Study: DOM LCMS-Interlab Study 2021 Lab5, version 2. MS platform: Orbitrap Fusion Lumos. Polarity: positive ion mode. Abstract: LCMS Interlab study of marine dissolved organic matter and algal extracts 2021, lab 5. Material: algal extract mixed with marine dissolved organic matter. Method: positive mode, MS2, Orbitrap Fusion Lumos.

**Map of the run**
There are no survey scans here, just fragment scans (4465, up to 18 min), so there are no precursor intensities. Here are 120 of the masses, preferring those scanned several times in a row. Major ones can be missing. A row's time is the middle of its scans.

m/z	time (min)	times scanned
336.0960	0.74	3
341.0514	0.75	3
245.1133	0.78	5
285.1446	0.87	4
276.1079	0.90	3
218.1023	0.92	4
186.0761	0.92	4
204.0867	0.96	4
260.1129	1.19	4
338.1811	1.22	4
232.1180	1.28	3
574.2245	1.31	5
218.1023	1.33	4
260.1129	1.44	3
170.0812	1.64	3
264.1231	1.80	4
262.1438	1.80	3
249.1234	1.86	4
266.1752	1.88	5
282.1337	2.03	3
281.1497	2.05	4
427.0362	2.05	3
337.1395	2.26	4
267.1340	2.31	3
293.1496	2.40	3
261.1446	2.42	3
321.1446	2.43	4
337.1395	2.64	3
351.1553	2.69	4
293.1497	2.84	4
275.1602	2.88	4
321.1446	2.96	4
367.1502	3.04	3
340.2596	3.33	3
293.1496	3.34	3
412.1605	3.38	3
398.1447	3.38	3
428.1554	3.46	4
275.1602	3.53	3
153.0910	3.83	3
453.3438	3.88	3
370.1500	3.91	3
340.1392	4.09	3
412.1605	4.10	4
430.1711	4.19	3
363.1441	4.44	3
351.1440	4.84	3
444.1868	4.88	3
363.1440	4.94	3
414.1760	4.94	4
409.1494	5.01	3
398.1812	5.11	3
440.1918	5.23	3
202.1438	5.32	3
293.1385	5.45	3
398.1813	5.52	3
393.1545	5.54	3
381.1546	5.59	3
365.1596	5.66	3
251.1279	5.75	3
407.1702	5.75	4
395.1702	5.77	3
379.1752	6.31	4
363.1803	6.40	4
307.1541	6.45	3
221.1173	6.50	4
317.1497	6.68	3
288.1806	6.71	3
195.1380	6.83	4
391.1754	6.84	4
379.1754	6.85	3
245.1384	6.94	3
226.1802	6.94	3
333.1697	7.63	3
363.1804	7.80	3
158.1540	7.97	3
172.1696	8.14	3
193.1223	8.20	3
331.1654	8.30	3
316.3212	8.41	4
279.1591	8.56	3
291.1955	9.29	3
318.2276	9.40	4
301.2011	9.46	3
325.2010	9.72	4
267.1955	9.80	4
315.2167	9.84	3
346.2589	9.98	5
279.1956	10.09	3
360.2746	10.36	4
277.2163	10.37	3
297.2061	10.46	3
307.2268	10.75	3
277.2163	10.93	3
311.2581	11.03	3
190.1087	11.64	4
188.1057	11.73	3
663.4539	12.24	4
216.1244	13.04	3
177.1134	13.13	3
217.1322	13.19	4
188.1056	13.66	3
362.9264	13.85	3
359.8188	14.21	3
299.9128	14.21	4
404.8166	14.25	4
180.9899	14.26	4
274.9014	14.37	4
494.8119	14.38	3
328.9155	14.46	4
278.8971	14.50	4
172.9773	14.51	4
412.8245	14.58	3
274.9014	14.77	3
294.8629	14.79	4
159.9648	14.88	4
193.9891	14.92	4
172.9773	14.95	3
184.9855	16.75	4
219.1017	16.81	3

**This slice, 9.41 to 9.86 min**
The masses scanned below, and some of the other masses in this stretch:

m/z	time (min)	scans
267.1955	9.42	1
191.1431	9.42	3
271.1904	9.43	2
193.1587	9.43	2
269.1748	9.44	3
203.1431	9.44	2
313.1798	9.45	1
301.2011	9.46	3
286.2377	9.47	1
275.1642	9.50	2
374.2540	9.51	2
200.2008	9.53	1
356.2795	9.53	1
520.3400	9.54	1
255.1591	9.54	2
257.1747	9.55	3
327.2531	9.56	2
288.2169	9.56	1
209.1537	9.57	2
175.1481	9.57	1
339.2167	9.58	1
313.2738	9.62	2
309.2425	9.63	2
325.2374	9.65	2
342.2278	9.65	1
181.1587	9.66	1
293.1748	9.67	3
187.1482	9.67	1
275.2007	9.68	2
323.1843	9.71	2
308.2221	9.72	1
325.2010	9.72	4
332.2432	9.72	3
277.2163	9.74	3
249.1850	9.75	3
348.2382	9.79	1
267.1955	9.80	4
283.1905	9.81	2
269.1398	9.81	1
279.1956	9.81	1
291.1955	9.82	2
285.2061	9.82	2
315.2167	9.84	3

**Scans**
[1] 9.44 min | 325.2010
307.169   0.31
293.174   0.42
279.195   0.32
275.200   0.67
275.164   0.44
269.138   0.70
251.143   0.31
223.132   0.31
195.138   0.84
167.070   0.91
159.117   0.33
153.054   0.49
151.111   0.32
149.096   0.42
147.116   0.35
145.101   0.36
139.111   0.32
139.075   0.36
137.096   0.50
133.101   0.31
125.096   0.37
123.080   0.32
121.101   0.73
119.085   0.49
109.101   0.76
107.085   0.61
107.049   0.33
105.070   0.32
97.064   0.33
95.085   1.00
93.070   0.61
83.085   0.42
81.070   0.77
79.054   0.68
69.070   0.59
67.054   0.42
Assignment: Composition C18H29O5+; not identified further. (p = 0.98).
Peaks: 67.054 = C5H7+ | 69.070 = C5H9+ | 79.054 = C6H7+ | 81.070 = C6H9+ | 83.085 = C6H11+ | 93.070 = C7H9+ | 95.085 = C7H11+ | 97.064 = C6H9O+ | 105.070 = C8H9+ | 107.049 = C7H7O+ | 107.085 = C8H11+ | 109.101 = C8H13+ | 119.085 = C9H11+ | 121.101 = C9H13+ | 123.080 = C8H11O+ | 125.096 = C8H13O+ | 133.101 = C10H13+ loss of C8H16O5 | 137.096 = C9H13O+ loss of C9H16O4 | 139.075 = C8H11O2+ loss of C10H18O3 | 139.111 = C9H15O+ loss of C9H14O4 | 145.101 = C11H13+ loss of C7H16O5 | 147.116 = C11H15+ loss of C7H14O5 | 149.096 = C10H13O+ loss of C8H16O4 | 151.111 = C10H15O+ loss of C8H14O4 | 153.054 = C8H9O3+ loss of C10H20O2 | 159.117 = C12H15+ loss of C6H14O5 | 167.070 = C9H11O3+ loss of C9H18O2 | 195.138 = C12H19O2+ loss of C6H10O3 | 223.132 = C13H19O3+ loss of C5H10O2 | 269.138 = C14H21O5+ loss of C4H8 | 275.164 = C17H23O3+ | 279.195 = C17H27O3+ loss of CH2O2 | 293.174 = C17H25O4+ loss of CH4O

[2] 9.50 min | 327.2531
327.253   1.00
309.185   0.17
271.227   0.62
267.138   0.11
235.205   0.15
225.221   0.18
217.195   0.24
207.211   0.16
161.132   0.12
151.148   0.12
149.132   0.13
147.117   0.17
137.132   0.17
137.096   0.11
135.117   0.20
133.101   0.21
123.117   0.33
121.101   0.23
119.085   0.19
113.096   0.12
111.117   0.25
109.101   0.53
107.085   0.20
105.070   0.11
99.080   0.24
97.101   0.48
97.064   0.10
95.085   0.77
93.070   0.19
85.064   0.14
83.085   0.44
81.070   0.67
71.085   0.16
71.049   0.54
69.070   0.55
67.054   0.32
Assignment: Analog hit: MG 18:1 | [M+H]+ | delta -30.0470 | -C2H6. 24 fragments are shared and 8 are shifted. Likely C19H34O4, observed as [M+H]+. The scaffold is a hypothesis.
Peaks: 67.054 = C5H7+ | 69.070 = C5H9+ | 71.049 = C4H7O+ | 71.085 = C5H11+ | 81.070 = C6H9+ | 83.085 = C6H11+ | 85.064 = C5H9O+ | 93.070 = C7H9+ | 95.085 = C7H11+ | 97.064 = C6H9O+ | 97.101 = C7H13+ | 99.080 = C6H11O+ | 105.070 = C8H9+ | 107.085 = C8H11+ | 109.101 = C8H13+ | 111.117 = C8H15+ | 119.085 = C9H11+ | 121.101 = C9H13+ | 123.117 = C9H15+ | 133.101 = C10H13+ | 135.117 = C10H15+ loss of C9H20O4 | 137.096 = C9H13O+ loss of C10H22O3 | 137.132 = C10H17+ loss of C9H18O4 | 147.117 = C11H15+ | 149.132 = C11H17+ loss of C8H18O4 | 151.148 = C11H19+ loss of C8H16O4 | 161.132 = C12H17+ | 217.195 = C16H25+ | 235.205 = C16H27O+ loss of C3H8O3 | 327.253 = precursor

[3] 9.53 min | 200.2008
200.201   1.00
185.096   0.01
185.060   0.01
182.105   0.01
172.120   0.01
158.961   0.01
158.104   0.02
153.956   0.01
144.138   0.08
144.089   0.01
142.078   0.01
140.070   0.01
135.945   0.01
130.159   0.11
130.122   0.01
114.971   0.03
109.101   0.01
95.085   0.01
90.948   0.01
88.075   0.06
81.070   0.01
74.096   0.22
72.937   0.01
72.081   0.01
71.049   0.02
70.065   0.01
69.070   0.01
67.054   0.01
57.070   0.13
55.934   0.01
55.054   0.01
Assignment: C12H26NO+; most likely C12H25NO as [M+H]+. No structure assigned. (p = 0.99).
Peaks: 57.070 = C4H9+ loss of C8H17NO | 67.054 = C5H7+ | 69.070 = C5H9+ loss of C7H17NO | 70.065 = C4H8N+ loss of C8H18O | 71.049 = C4H7O+ loss of C8H19N | 74.096 = C4H12N+ loss of C8H14O | 88.075 = C4H10NO+ loss of C8H16 | 109.101 = C8H13+ | 130.159 = C8H20N+ loss of C4H6O | 144.138 = C8H18NO+ loss of C4H8 | 200.201 = precursor
Structure candidates for C12H25NO [M+H]+, most likely first: N,N-dibutylbutanamide, CCCCN(CCCC)C(=O)CCC 0.23 | none of these 0.77

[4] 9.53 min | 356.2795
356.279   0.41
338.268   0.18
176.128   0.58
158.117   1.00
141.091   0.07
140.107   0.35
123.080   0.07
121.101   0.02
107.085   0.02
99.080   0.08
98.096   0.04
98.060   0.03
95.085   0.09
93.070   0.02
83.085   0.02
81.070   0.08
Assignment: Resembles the [M+H]+ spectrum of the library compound (CC(C)CC1NC(=O)CCCCCCCC(C)OC(=O)CC1O, m/z 328.2482); the precursor differs by +C2H4. (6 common, 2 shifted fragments) That gives C20H37NO4 ([M+H]+). The formula is firmer than the structure.
Peaks: 107.085 = C8H11+ | 123.080 = C8H11O+ | 140.107 = C8H14NO+ | 158.117 = C8H16NO2+ loss of C12H22O2 | 176.128 = C8H18NO3+ loss of C12H20O | 338.268 = C20H36NO3+ loss of H2O | 356.279 = precursor

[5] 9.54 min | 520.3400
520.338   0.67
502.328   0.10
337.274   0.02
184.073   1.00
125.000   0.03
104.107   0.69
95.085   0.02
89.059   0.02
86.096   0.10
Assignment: Level 3: LPC 18:2 | C26H50NO7P | [M+H]+.
Peaks: 86.096 = C5H12N+ | 104.107 = C5H14NO+ | 184.073 = C5H15NO4P+ | 502.328 = C26H49NO6P+ loss of H2O | 520.338 = precursor

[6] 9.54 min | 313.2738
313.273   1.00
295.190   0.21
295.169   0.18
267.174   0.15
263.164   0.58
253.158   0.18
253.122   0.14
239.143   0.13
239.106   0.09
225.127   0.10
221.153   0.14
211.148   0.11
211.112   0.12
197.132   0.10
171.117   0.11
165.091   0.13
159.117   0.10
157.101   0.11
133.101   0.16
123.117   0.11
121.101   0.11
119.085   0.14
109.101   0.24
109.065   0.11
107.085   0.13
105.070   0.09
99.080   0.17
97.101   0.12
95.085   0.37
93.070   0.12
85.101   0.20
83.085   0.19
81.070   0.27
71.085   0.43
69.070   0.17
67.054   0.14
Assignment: Composition C19H37O3+; not identified further. (p = 1.00).
Peaks: 67.054 = C5H7+ | 69.070 = C5H9+ | 71.085 = C5H11+ | 81.070 = C6H9+ | 83.085 = C6H11+ | 85.101 = C6H13+ | 93.070 = C7H9+ | 95.085 = C7H11+ | 97.101 = C7H13+ | 99.080 = C6H11O+ | 105.070 = C8H9+ | 107.085 = C8H11+ | 109.065 = C7H9O+ | 109.101 = C8H13+ | 119.085 = C9H11+ | 121.101 = C9H13+ | 123.117 = C9H15+ loss of C10H22O3 | 133.101 = C10H13+ | 159.117 = C12H15+ | 313.273 = precursor

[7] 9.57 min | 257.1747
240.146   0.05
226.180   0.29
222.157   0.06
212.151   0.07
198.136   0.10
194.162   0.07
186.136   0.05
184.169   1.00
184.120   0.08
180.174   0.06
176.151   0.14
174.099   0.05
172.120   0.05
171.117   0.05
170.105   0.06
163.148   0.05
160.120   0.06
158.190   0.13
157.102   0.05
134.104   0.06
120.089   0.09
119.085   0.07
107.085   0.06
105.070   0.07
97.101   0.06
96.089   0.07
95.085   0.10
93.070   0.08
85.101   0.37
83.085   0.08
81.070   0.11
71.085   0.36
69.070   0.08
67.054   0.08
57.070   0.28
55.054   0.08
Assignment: Composition C14H25O4+; not identified further. This scan alone may not settle the call. Much of the strong signal is not assigned to this ion.

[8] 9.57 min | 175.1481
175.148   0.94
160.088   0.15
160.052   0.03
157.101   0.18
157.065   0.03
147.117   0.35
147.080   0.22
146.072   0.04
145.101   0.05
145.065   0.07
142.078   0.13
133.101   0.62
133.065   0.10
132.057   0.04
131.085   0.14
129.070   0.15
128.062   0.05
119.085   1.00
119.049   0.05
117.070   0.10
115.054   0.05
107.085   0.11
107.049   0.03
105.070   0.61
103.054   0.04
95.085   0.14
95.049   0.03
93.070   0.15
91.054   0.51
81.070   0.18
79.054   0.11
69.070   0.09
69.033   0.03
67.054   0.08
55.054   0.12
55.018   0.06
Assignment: Composition C13H19+; not identified further. (p = 0.99).
Peaks: 55.054 = C4H7+ loss of C9H12 | 67.054 = C5H7+ loss of C8H12 | 69.070 = C5H9+ loss of C8H10 | 79.054 = C6H7+ loss of C7H12 | 81.070 = C6H9+ loss of C7H10 | 91.054 = C7H7+ loss of C6H12 | 93.070 = C7H9+ loss of C6H10 | 95.085 = C7H11+ loss of C6H8 | 105.070 = C8H9+ loss of C5H10 | 107.085 = C8H11+ loss of C5H8 | 117.070 = C9H9+ loss of C4H10 | 119.085 = C9H11+ loss of C4H8 | 131.085 = C10H11+ loss of C3H8 | 133.101 = C10H13+ loss of C3H6 | 145.101 = C11H13+ loss of C2H6 | 147.117 = C11H15+ loss of C2H4 | 175.148 = precursor

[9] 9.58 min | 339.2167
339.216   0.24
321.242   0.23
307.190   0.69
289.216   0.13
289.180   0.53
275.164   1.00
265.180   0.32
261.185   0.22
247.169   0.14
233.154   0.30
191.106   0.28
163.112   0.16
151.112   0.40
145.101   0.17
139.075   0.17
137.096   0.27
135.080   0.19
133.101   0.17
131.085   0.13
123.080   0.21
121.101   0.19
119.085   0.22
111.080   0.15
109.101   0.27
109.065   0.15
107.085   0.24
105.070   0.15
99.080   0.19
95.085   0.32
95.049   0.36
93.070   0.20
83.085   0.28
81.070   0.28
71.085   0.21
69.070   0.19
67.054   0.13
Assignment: Composition C19H31O5+; not identified further. (p = 1.00).
Peaks: 67.054 = C5H7+ | 69.070 = C5H9+ | 71.085 = C5H11+ | 81.070 = C6H9+ | 83.085 = C6H11+ | 93.070 = C7H9+ | 95.049 = C6H7O+ | 95.085 = C7H11+ | 99.080 = C6H11O+ | 105.070 = C8H9+ | 107.085 = C8H11+ | 109.065 = C7H9O+ | 109.101 = C8H13+ | 111.080 = C7H11O+ | 119.085 = C9H11+ | 121.101 = C9H13+ | 123.080 = C8H11O+ | 131.085 = C10H11+ | 133.101 = C10H13+ | 135.080 = C9H11O+ | 137.096 = C9H13O+ | 139.075 = C8H11O2+ | 145.101 = C11H13+ loss of C8H18O5 | 151.112 = C10H15O+ loss of C9H16O4 | 163.112 = C11H15O+ loss of C8H16O4 | 191.106 = C12H15O2+ loss of C7H16O3 | 233.154 = C15H21O2+ loss of C4H10O3 | 247.169 = C16H23O2+ loss of C3H8O3 | 261.185 = C17H25O2+ loss of C2H6O3 | 265.180 = C16H25O3+ loss of C3H6O2 | 275.164 = C17H23O3+ | 289.180 = C18H25O3+ | 307.190 = C18H27O4+ loss of CH4O | 339.216 = precursor

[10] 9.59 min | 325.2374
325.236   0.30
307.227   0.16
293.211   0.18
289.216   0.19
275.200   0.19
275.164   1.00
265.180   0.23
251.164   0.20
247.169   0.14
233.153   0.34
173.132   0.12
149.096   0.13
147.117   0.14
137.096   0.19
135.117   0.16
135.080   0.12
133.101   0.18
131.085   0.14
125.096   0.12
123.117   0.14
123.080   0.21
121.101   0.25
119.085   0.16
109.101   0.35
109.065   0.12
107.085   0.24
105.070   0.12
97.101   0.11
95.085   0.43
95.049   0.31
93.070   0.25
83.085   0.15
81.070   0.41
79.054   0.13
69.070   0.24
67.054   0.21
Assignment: Composition C19H33O4+; not identified further. (p = 1.00).
Peaks: 67.054 = C5H7+ | 69.070 = C5H9+ | 79.054 = C6H7+ | 81.070 = C6H9+ | 83.085 = C6H11+ | 93.070 = C7H9+ | 95.049 = C6H7O+ | 95.085 = C7H11+ | 97.101 = C7H13+ | 105.070 = C8H9+ | 107.085 = C8H11+ | 109.065 = C7H9O+ | 109.101 = C8H13+ | 119.085 = C9H11+ | 121.101 = C9H13+ | 123.080 = C8H11O+ | 123.117 = C9H15+ | 125.096 = C8H13O+ | 131.085 = C10H11+ | 133.101 = C10H13+ loss of C9H20O4 | 135.080 = C9H11O+ loss of C10H22O3 | 135.117 = C10H15+ loss of C9H18O4 | 137.096 = C9H13O+ loss of C10H20O3 | 147.117 = C11H15+ loss of C8H18O4 | 149.096 = C10H13O+ loss of C9H20O3 | 173.132 = C13H17+ | 247.169 = C16H23O2+ | 251.164 = C15H23O3+ loss of C4H10O | 265.180 = C16H25O3+ loss of C3H8O | 275.200 = C18H27O2+ | 289.216 = C19H29O2+ loss of 2 H2O | 293.211 = C18H29O3+ loss of CH4O | 307.227 = C19H31O3+ loss of H2O | 325.236 = precursor

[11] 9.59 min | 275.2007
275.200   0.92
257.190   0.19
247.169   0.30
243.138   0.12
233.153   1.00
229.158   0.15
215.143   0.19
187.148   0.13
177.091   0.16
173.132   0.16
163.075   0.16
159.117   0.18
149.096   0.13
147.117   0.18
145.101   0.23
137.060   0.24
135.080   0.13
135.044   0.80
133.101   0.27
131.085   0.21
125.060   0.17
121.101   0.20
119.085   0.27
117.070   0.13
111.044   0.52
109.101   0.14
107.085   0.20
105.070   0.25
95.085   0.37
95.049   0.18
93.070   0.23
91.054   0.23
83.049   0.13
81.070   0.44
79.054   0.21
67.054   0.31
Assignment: Composition C18H27O2+; not identified further. (p = 1.00).
Peaks: 67.054 = C5H7+ | 79.054 = C6H7+ loss of C12H20O2 | 81.070 = C6H9+ loss of C12H18O2 | 83.049 = C5H7O+ loss of C13H20O | 91.054 = C7H7+ loss of C11H20O2 | 93.070 = C7H9+ loss of C11H18O2 | 95.049 = C6H7O+ loss of C12H20O | 95.085 = C7H11+ loss of C11H16O2 | 105.070 = C8H9+ loss of C10H18O2 | 107.085 = C8H11+ loss of C10H16O2 | 109.101 = C8H13+ loss of C10H14O2 | 111.044 = C6H7O2+ loss of C12H20 | 117.070 = C9H9+ loss of C9H18O2 | 119.085 = C9H11+ loss of C9H16O2 | 121.101 = C9H13+ loss of C9H14O2 | 125.060 = C7H9O2+ loss of C11H18 | 131.085 = C10H11+ loss of C8H16O2 | 133.101 = C10H13+ loss of C8H14O2 | 135.044 = C8H7O2+ loss of C10H20 | 135.080 = C9H11O+ loss of C9H16O | 137.060 = C8H9O2+ loss of C10H18 | 145.101 = C11H13+ loss of C7H14O2 | 147.117 = C11H15+ loss of C7H12O2 | 149.096 = C10H13O+ loss of C8H14O | 159.117 = C12H15+ loss of C6H12O2 | 163.075 = C10H11O2+ loss of C8H16 | 173.132 = C13H17+ loss of C5H10O2 | 177.091 = C11H13O2+ loss of C7H14 | 187.148 = C14H19+ loss of C4H8O2 | 215.143 = C15H19O+ loss of C3H8O | 229.158 = C16H21O+ loss of C2H6O | 233.153 = C15H21O2+ loss of C3H6 | 247.169 = C16H23O2+ loss of C2H4 | 257.190 = C18H25O+ loss of H2O | 275.200 = precursor

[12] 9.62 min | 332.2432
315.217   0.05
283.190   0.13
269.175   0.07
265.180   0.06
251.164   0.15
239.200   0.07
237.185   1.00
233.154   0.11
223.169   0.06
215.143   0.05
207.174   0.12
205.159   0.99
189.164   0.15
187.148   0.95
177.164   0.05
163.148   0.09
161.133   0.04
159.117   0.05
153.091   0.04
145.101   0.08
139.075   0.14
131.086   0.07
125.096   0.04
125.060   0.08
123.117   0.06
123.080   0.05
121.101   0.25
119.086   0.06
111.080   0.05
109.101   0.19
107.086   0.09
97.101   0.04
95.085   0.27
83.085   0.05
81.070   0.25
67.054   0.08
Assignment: Composition C17H34NO5+; not identified further. (p = 1.00).
Peaks: 67.054 = C5H7+ | 81.070 = C6H9+ | 83.085 = C6H11+ | 95.085 = C7H11+ | 97.101 = C7H13+ | 107.086 = C8H11+ | 109.101 = C8H13+ | 111.080 = C7H11O+ | 119.086 = C9H11+ | 121.101 = C9H13+ | 123.080 = C8H11O+ | 123.117 = C9H15+ | 125.060 = C7H9O2+ | 131.086 = C10H11+ | 139.075 = C8H11O2+ | 145.101 = C11H13+ | 159.117 = C12H15+ | 161.133 = C12H17+ | 163.148 = C12H19+ | 177.164 = C13H21+ | 187.148 = C14H19+ | 189.164 = C14H21+ | 205.159 = C14H21O+ | 207.174 = C14H23O+ | 215.143 = C15H19O+ | 223.169 = C14H23O2+ | 233.154 = C15H21O2+ | 237.185 = C15H25O2+ | 239.200 = C15H27O2+ loss of C2H7NO3 | 251.164 = C15H23O3+ | 265.180 = C16H25O3+ | 269.175 = C15H25O4+ | 283.190 = C16H27O4+ | 315.217 = C17H31O5+ loss of NH3

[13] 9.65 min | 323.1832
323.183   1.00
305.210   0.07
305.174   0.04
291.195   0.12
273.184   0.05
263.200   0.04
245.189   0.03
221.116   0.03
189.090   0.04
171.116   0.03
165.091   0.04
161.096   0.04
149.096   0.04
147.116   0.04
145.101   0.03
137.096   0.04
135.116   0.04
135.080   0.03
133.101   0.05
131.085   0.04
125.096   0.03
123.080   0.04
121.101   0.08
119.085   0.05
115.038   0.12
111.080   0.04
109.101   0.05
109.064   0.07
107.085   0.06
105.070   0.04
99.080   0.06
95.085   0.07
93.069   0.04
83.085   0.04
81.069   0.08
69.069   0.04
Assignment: C16H28NaO5+; most likely C16H28O5 as [M+Na]+. No structure assigned. (p = 0.90).
Peaks: 69.069 = C5H9+ | 81.069 = C6H9+ | 83.085 = C6H11+ | 93.069 = C7H9+ | 95.085 = C7H11+ | 99.080 = C6H11O+ | 105.070 = C8H9+ | 107.085 = C8H11+ | 109.064 = C7H9O+ | 109.101 = C8H13+ | 111.080 = C7H11O+ | 115.038 = C5H7O3+ | 119.085 = C9H11+ | 121.101 = C9H13+ | 123.080 = C8H11O+ | 125.096 = C8H13O+ loss of C8H15NaO4 | 131.085 = C10H11+ | 133.101 = C10H13+ | 135.080 = C9H11O+ | 135.116 = C10H15+ loss of C6H13NaO5 | 137.096 = C9H13O+ loss of C7H15NaO4 | 145.101 = C11H13+ | 147.116 = C11H15+ | 149.096 = C10H13O+ | 161.096 = C11H13O+ | 165.091 = C10H13O2+ | 171.116 = C13H15+ | 221.116 = C13H17O3+ | 323.183 = precursor

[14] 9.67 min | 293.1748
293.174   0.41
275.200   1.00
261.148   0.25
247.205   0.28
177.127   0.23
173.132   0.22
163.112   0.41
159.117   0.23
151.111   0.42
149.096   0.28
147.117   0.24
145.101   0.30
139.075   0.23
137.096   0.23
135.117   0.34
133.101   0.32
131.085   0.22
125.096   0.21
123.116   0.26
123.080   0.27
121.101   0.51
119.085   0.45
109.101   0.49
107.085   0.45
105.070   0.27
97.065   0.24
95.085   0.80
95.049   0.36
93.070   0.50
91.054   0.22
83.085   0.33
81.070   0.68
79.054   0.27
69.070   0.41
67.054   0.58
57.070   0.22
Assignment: Composition C17H25O4+; not identified further. This scan alone may not settle the call. (p = 0.97).
Peaks: 57.070 = C4H9+ | 67.054 = C5H7+ | 69.070 = C5H9+ | 79.054 = C6H7+ | 81.070 = C6H9+ | 83.085 = C6H11+ | 91.054 = C7H7+ | 93.070 = C7H9+ | 95.049 = C6H7O+ loss of C11H18O3 | 95.085 = C7H11+ loss of C10H14O4 | 97.065 = C6H9O+ loss of C11H16O3 | 105.070 = C8H9+ loss of C9H16O4 | 107.085 = C8H11+ loss of C9H14O4 | 109.101 = C8H13+ loss of C9H12O4 | 119.085 = C9H11+ loss of C8H14O4 | 121.101 = C9H13+ loss of C8H12O4 | 123.080 = C8H11O+ loss of C9H14O3 | 123.116 = C9H15+ loss of C8H10O4 | 125.096 = C8H13O+ loss of C9H12O3 | 131.085 = C10H11+ loss of C7H14O4 | 133.101 = C10H13+ loss of C7H12O4 | 135.117 = C10H15+ loss of C7H10O4 | 137.096 = C9H13O+ loss of C8H12O3 | 139.075 = C8H11O2+ loss of C9H14O2 | 145.101 = C11H13+ loss of C6H12O4 | 147.117 = C11H15+ loss of C6H10O4 | 149.096 = C10H13O+ loss of C7H12O3 | 151.111 = C10H15O+ loss of C7H10O3 | 159.117 = C12H15+ loss of C5H10O4 | 163.112 = C11H15O+ loss of C6H10O3 | 173.132 = C13H17+ loss of C4H8O4 | 177.127 = C12H17O+ loss of C5H8O3 | 261.148 = C16H21O3+ loss of CH4O | 293.174 = precursor

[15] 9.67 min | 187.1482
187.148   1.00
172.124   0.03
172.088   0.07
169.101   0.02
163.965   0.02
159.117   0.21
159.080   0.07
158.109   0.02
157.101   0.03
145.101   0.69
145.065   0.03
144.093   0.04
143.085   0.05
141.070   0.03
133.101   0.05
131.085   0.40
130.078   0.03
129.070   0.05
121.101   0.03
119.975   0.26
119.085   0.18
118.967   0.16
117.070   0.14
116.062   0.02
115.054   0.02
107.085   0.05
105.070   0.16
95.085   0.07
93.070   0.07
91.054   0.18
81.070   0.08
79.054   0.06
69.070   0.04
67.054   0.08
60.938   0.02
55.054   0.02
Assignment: Composition C14H19+; not identified further. (p = 1.00).
Peaks: 67.054 = C5H7+ loss of C9H12 | 69.070 = C5H9+ loss of C9H10 | 79.054 = C6H7+ loss of C8H12 | 81.070 = C6H9+ loss of C8H10 | 91.054 = C7H7+ loss of C7H12 | 93.070 = C7H9+ loss of C7H10 | 95.085 = C7H11+ loss of C7H8 | 105.070 = C8H9+ loss of C6H10 | 107.085 = C8H11+ loss of C6H8 | 117.070 = C9H9+ loss of C5H10 | 119.085 = C9H11+ loss of C5H8 | 121.101 = C9H13+ loss of C5H6 | 129.070 = C10H9+ loss of C4H10 | 131.085 = C10H11+ loss of C4H8 | 133.101 = C10H13+ loss of C4H6 | 143.085 = C11H11+ loss of C3H8 | 145.101 = C11H13+ loss of C3H6 | 157.101 = C12H13+ loss of C2H6 | 159.117 = C12H15+ loss of C2H4 | 187.148 = precursor

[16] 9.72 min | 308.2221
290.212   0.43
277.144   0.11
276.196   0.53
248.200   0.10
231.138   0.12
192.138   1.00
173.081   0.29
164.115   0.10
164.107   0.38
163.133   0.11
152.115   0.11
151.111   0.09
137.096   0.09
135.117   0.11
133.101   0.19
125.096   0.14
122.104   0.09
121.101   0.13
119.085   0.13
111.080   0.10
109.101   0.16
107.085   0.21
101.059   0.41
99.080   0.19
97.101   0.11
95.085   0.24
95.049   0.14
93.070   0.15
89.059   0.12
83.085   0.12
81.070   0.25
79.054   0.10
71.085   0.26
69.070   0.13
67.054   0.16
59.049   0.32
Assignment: Composition C18H30NO3+; not identified further. (p = 0.97).
Peaks: 59.049 = C3H7O+ | 67.054 = C5H7+ | 69.070 = C5H9+ | 71.085 = C5H11+ | 79.054 = C6H7+ | 81.070 = C6H9+ | 83.085 = C6H11+ | 93.070 = C7H9+ | 95.049 = C6H7O+ | 95.085 = C7H11+ | 97.101 = C7H13+ | 99.080 = C6H11O+ | 101.059 = C5H9O2+ | 107.085 = C8H11+ | 109.101 = C8H13+ loss of C10H17NO3 | 111.080 = C7H11O+ loss of C11H19NO2 | 119.085 = C9H11+ loss of C9H19NO3 | 121.101 = C9H13+ loss of C9H17NO3 | 125.096 = C8H13O+ loss of C10H17NO2 | 133.101 = C10H13+ loss of C8H17NO3 | 135.117 = C10H15+ loss of C8H15NO3 | 137.096 = C9H13O+ loss of C9H17NO2 | 151.111 = C10H15O+ loss of C8H15NO2 | 163.133 = C8H19O3+ loss of C10H11N | 164.107 = C10H14NO+ loss of C8H16O2 | 192.138 = C12H18NO+ loss of C6H12O2 | 231.138 = C15H19O2+ | 248.200 = C16H26NO+ loss of C2H4O2 | 276.196 = C17H26NO2+ loss of CH4O | 290.212 = C18H28NO2+ loss of H2O

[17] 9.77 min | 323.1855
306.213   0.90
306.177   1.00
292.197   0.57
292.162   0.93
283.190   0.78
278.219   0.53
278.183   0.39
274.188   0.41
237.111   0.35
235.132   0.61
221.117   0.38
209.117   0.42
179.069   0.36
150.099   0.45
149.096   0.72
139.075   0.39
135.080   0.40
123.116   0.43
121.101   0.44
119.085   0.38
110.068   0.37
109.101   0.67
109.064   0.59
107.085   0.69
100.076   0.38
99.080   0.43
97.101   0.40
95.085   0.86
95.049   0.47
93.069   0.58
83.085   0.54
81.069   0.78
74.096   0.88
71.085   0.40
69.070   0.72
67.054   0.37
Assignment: C18H27O5+; most likely C18H26O5 as [M+H]+. No structure assigned. This scan alone may not settle the call. (p = 0.89).
Peaks: 67.054 = C5H7+ | 69.070 = C5H9+ | 71.085 = C5H11+ | 81.069 = C6H9+ | 83.085 = C6H11+ | 93.069 = C7H9+ | 95.049 = C6H7O+ | 95.085 = C7H11+ | 97.101 = C7H13+ | 99.080 = C6H11O+ | 107.085 = C8H11+ | 109.064 = C7H9O+ | 109.101 = C8H13+ | 119.085 = C9H11+ | 121.101 = C9H13+ | 123.116 = C9H15+ | 135.080 = C9H11O+ loss of C9H16O4 | 139.075 = C8H11O2+ loss of C10H16O3 | 149.096 = C10H13O+ loss of C8H14O4 | 179.069 = C10H11O3+ loss of C8H16O2 | 209.117 = C12H17O3+ loss of C6H10O2 | 221.117 = C13H17O3+ loss of C5H10O2 | 235.132 = C14H19O3+ loss of C4H8O2 | 237.111 = C13H17O4+ loss of C5H10O

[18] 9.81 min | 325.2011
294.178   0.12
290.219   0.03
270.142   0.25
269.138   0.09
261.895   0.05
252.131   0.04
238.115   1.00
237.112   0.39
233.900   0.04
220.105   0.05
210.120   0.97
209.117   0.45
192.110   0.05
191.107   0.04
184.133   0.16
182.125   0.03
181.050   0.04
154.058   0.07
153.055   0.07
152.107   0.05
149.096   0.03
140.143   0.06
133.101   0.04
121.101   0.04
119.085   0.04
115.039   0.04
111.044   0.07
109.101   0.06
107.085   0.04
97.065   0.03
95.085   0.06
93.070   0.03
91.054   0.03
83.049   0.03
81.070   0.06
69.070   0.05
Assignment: Tentative composition C18H29O5+. This scan alone may not settle the call. Much of the strong signal is not assigned to this ion.

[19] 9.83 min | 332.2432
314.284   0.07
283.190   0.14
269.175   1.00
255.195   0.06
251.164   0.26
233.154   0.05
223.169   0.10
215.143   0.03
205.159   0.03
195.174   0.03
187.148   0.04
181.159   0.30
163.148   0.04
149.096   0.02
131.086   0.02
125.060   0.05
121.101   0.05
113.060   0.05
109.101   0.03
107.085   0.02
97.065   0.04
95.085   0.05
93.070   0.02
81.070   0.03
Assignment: C17H34NO5+; most likely C17H30O5 as [M+NH4]+. No structure assigned. (p = 0.94).
Peaks: 95.085 = C7H11+ | 113.060 = C6H9O2+ | 121.101 = C9H13+ | 125.060 = C7H9O2+ | 163.148 = C12H19+ | 181.159 = C12H21O+ loss of C5H13NO4 | 223.169 = C14H23O2+ | 233.154 = C15H21O2+ | 251.164 = C15H23O3+ | 255.195 = C15H27O3+ loss of C2H7NO2 | 269.175 = C15H25O4+ | 283.190 = C16H27O4+

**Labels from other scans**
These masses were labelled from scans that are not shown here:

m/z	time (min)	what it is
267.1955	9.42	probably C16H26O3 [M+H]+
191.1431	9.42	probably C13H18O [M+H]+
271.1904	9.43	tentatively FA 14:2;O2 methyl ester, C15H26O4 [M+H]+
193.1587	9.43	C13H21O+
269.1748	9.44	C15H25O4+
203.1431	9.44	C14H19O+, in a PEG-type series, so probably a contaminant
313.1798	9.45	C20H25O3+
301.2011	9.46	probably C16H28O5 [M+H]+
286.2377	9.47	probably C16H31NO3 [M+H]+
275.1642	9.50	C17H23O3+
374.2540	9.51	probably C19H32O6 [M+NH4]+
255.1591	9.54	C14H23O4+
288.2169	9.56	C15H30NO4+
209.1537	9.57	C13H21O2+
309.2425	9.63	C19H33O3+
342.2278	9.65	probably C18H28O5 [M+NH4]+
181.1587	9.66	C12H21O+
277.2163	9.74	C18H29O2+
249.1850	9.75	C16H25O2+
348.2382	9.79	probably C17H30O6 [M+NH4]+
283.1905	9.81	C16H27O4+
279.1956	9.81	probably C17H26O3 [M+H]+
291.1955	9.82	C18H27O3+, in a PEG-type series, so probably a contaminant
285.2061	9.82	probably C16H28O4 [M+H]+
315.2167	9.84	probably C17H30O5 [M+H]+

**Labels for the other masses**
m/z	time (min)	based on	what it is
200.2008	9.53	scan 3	probably C12H25NO [M+H]+
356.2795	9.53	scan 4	probably C20H37NO4 [M+H]+
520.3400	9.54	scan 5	LPC 18:2, C26H50NO7P [M+H]+
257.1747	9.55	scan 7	probably C14H25O4+ (the spectrum may be mixed)
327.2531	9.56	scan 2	probably C19H34O4 [M+H]+
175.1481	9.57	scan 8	C13H19+
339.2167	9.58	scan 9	C19H31O5+
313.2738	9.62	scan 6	C19H37O3+
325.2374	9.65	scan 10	C19H33O4+
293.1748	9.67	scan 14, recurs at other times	probably C17H25O4+ (perhaps background, or a peak's tail)
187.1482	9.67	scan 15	C14H19+
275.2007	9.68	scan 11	C18H27O2+
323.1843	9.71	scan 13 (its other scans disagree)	probably C16H28O5 [M+Na]+
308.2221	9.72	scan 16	C18H30NO3+
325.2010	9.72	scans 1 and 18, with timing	probably [M+H]+ of the molecule that gives 342.2278 (C18H28O5)
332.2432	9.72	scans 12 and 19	probably C17H30O5 [M+NH4]+
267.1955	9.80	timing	probably [M+H-H2O]+ of the molecule that gives 285.2061 (C16H28O4)
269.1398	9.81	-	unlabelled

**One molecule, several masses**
- At 9.65 min, 2 masses probably come from one molecule, C18H28O5: 342.2278 [M+NH4]+ and 325.2010 [M+H]+.
- At 9.82 min, 2 masses probably come from one molecule, C16H28O4: 285.2061 [M+H]+ and 267.1955 [M+H-H2O]+.